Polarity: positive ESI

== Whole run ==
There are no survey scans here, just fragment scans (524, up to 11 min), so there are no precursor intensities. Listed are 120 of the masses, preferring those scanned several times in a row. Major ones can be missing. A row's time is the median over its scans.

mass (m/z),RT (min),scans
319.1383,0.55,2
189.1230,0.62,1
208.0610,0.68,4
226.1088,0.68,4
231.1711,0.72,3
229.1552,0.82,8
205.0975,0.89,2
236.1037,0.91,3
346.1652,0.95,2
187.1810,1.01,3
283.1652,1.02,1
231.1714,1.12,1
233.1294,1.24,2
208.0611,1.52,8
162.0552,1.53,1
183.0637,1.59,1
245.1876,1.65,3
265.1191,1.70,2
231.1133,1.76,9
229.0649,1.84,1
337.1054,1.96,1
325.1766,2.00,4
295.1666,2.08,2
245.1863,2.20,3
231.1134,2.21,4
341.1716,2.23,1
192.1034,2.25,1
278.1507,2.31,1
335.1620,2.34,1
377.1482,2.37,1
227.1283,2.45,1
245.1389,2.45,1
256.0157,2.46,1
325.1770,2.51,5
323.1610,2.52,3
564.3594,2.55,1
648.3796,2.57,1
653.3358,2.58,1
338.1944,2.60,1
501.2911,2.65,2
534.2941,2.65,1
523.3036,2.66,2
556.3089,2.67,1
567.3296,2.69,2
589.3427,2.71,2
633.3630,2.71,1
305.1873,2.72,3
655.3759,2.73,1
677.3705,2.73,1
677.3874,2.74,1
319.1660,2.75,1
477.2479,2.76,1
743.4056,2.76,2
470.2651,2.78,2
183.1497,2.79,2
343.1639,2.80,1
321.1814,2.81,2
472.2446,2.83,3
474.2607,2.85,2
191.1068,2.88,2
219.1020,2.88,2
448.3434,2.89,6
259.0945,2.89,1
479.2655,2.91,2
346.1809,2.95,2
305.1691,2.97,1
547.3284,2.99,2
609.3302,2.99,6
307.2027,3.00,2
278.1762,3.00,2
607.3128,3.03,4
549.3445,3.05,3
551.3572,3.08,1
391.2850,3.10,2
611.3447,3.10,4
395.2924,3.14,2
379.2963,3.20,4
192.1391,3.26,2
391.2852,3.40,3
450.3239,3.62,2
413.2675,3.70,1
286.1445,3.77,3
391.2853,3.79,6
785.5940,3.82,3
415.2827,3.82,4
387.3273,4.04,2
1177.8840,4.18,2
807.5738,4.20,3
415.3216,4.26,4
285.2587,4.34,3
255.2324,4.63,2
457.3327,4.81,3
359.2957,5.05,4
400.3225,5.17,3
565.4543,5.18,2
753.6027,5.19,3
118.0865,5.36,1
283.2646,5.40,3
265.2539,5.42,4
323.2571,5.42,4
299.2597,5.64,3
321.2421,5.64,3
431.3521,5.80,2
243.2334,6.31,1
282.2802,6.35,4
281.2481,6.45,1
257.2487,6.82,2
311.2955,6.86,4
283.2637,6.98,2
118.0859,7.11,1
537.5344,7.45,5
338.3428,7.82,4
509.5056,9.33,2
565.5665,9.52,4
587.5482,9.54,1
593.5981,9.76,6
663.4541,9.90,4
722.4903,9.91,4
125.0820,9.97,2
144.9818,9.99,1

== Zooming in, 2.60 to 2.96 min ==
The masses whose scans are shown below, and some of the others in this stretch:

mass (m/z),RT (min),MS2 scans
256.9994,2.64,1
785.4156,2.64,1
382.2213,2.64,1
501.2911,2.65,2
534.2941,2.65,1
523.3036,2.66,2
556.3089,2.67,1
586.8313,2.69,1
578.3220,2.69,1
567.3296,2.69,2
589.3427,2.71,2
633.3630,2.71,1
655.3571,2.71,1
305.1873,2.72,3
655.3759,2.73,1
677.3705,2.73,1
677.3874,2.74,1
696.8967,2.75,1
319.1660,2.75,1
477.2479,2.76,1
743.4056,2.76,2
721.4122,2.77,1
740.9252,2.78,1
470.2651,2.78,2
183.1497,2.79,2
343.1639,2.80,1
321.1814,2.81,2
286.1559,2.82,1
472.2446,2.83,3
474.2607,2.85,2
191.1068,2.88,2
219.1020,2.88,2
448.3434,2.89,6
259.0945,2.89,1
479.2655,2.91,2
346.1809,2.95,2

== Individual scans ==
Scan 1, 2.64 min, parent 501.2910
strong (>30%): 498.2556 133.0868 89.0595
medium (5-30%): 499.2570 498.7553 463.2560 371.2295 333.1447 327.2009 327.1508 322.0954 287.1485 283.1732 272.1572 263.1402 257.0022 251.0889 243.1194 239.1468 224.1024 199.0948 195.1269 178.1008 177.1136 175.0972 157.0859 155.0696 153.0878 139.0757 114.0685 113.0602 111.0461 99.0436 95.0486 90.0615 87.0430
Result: Ion formula probably C22H45O12+. This scan alone may not settle the call. Estimated probability 0.83.
Peak formulas, by exact mass: 87.0430 C4H7O2+; 89.0595 C4H9O2+; 95.0486 C6H7O+; 99.0436 C5H7O2+; 113.0602 C6H9O2+; 133.0868 C6H13O3+; 139.0757 C8H11O2+; 155.0696 C8H11O3+; 157.0859 C8H13O3+; 175.0972 C8H15O4+; 283.1732 C12H27O7+; 327.2009 C14H31O8+; 371.2295 C16H35O9+

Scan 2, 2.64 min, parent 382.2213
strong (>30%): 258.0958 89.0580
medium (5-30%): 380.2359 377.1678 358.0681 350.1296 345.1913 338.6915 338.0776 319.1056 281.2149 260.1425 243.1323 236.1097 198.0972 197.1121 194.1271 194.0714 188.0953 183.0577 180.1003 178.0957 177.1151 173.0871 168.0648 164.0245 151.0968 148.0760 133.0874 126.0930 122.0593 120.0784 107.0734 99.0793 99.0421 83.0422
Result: Ion formula probably C20H32NO6+.

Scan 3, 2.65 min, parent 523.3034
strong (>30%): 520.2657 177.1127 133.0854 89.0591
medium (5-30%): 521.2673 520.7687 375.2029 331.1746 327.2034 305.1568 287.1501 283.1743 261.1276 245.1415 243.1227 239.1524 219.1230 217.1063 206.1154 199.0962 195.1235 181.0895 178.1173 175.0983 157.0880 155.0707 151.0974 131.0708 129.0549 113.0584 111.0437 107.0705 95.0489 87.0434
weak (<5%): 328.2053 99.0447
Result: Small ions: 155.0707 C8H11O3+, 131.0708 C6H11O3+, 129.0549 C6H9O3+, 107.0705 C4H11O3+, 89.0591 C4H9O2+, 87.0434 C4H7O2+. Possible markers: 89.0591 (polyethylene glycol unit).

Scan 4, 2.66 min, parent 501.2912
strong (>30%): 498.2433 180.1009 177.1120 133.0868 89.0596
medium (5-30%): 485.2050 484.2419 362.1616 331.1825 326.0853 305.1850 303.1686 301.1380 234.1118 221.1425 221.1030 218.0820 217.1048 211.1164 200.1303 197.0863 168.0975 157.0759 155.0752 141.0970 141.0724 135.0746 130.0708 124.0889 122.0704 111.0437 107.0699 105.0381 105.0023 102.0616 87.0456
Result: Ion formula probably C22H45O12+.

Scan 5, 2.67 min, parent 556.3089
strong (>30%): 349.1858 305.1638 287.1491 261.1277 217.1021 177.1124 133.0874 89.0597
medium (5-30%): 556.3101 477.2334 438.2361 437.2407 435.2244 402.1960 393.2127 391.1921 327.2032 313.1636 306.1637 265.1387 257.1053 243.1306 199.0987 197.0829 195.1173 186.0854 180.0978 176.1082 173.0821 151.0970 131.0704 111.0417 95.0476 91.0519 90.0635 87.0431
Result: Small ions: 89.0597 C4H9O2+, 87.0431 C4H7O2+. Possible markers: 89.0597 (polyethylene glycol unit).

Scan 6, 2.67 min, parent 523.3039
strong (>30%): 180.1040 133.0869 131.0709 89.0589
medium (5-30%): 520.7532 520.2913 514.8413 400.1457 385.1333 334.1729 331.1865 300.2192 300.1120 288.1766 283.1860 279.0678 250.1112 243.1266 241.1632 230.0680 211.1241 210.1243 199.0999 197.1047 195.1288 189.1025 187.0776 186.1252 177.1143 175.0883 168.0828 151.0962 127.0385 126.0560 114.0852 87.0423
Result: Small ions: 131.0709 C6H11O3+, 89.0589 C4H9O2+. Possible markers: 89.0589 (polyethylene glycol unit).

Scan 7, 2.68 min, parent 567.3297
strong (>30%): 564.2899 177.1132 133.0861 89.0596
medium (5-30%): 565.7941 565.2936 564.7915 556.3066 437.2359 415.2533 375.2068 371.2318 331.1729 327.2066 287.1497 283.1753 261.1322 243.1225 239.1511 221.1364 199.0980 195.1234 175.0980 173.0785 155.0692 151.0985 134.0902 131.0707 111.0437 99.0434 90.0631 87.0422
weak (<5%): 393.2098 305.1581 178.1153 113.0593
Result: Small ions: 131.0707 C6H11O3+, 89.0596 C4H9O2+. Possible markers: 89.0596 (polyethylene glycol unit).

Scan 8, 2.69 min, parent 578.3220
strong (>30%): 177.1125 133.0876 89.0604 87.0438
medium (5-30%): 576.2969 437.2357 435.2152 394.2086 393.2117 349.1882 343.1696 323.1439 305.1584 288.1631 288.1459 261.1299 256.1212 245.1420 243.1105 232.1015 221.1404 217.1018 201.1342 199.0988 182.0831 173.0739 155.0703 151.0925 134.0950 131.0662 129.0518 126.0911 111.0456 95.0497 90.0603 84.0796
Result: Small ions: 95.0497 C6H7O+, 89.0604 C4H9O2+, 87.0438 C4H7O2+, 84.0796 C5H10N+. Possible markers: 89.0604 (polyethylene glycol unit).

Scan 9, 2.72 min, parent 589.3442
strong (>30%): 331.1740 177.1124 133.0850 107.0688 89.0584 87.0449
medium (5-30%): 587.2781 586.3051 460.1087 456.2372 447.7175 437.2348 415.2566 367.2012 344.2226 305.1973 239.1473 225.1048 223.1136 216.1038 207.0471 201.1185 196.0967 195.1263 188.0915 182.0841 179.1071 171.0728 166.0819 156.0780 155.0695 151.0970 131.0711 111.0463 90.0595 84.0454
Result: Ion formula probably C26H53O14+.

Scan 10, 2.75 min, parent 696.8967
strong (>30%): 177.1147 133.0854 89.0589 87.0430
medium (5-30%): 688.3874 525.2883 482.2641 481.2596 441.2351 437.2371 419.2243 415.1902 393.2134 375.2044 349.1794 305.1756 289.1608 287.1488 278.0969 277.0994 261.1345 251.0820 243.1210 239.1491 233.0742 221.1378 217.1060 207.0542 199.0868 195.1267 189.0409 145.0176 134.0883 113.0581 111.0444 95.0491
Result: Small ions: 111.0444 C6H7O2+, 89.0589 C4H9O2+, 87.0430 C4H7O2+. Possible markers: 89.0589 (polyethylene glycol unit).

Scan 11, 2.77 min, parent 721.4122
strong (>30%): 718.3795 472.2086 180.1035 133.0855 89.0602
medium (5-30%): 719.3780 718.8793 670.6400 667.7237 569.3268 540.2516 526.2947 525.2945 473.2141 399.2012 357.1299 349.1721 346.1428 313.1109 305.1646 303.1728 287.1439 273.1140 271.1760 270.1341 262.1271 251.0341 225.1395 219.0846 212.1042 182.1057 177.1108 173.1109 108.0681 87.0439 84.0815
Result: Small ions: 89.0602 C4H9O2+, 87.0439 C4H7O2+, 84.0815 C5H10N+. Possible markers: 89.0602 (polyethylene glycol unit).

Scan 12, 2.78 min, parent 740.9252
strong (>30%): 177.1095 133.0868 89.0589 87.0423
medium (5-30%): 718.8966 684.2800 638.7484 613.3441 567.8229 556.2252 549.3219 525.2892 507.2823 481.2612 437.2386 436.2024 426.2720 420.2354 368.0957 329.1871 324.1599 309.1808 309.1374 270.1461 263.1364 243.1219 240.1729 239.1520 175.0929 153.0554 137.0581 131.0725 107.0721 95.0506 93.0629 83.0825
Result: Small ions: 153.0554 C8H9O3+, 89.0589 C4H9O2+. Possible markers: 89.0589 (polyethylene glycol unit).

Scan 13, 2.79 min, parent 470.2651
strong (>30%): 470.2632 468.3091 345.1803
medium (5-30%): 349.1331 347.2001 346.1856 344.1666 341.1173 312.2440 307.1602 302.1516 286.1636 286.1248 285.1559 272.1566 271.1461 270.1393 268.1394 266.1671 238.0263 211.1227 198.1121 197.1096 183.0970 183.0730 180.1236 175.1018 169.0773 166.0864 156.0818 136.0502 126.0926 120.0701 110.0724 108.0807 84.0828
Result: Small ions: 108.0807 C7H10N+.

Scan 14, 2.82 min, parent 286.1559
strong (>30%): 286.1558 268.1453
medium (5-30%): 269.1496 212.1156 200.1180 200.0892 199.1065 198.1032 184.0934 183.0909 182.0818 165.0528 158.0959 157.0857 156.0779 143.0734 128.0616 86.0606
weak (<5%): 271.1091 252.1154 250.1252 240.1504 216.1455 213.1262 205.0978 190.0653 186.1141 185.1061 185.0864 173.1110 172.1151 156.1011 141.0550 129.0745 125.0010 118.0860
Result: Ion formula probably C16H20N3O2+. Estimated probability 0.64.
Peak formulas, by exact mass: 86.0606 C4H8NO+; 118.0860 C5H12NO2+; 128.0616 C10H8+•; 143.0734 C10H9N+•; 156.1011 C8H14NO2+; 158.0959 C11H12N+; 165.0528 C7H7N3O2+•; 183.0909 C12H11N2+; 185.1061 C12H13N2+; 186.1141 C12H14N2+•; 190.0653 C14H8N+; 198.1032 C12H12N3+; 200.1180 C12H14N3+; 205.0978 C11H13N2O2+; 213.1262 C15H17O+; 240.1504 C15H18N3+; 268.1453 C16H18N3O+; 286.1558 C16H20N3O2+ precursor

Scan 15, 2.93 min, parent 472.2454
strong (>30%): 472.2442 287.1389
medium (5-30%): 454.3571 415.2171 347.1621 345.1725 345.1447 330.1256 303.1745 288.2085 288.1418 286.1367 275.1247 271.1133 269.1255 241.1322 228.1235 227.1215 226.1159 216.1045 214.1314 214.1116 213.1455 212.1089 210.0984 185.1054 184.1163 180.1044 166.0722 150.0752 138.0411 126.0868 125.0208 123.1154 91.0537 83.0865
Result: Small ions: 91.0537 C7H7+, 83.0865 C6H11+.

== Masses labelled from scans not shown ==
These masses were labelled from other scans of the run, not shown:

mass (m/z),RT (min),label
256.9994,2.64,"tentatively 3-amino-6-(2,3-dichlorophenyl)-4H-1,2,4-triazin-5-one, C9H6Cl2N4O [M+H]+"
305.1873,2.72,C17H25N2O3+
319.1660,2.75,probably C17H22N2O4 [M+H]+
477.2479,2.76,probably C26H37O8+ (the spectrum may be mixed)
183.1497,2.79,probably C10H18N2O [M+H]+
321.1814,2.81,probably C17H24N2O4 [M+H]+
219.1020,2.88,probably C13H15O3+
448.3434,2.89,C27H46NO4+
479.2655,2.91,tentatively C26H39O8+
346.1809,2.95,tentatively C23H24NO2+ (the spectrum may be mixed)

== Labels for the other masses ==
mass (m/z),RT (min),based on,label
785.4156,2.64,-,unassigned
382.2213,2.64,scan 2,tentatively C20H32NO6+
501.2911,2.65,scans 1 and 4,"tentatively C22H45O12+, in a PEG-type series, so probably a contaminant"
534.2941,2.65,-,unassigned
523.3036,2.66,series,"likely a PEG-type polymer or detergent, one of a series 44.026 Da apart in neutral mass"
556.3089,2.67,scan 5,unassigned
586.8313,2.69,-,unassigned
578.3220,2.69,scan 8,unassigned
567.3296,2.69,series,"likely a PEG-type polymer or detergent, one of a series 44.026 Da apart in neutral mass"
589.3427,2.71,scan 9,"tentatively C26H53O14+, in a PEG-type series, so probably a contaminant"
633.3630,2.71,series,"likely a PEG-type polymer or detergent, one of a series 44.026 Da apart in neutral mass"
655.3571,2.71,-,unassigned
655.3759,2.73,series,"likely a PEG-type polymer or detergent, one of a series 44.026 Da apart in neutral mass"
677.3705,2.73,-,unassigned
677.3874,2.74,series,"likely a PEG-type polymer or detergent, one of a series 44.026 Da apart in neutral mass"
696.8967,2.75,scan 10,unassigned
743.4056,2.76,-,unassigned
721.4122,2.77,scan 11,unassigned
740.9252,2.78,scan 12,unassigned
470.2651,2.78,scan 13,unassigned
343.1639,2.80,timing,probably [M+Na]+ of the molecule that gives 321.1814 (C17H24N2O4)
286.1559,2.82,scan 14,tentatively C16H20N3O2+
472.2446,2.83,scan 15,unassigned
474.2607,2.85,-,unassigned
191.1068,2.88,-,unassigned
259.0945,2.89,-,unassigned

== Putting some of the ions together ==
- At 2.81 min, 2 masses probably come from one molecule, C17H24N2O4: 321.1814 [M+H]+ and 343.1639 [M+Na]+.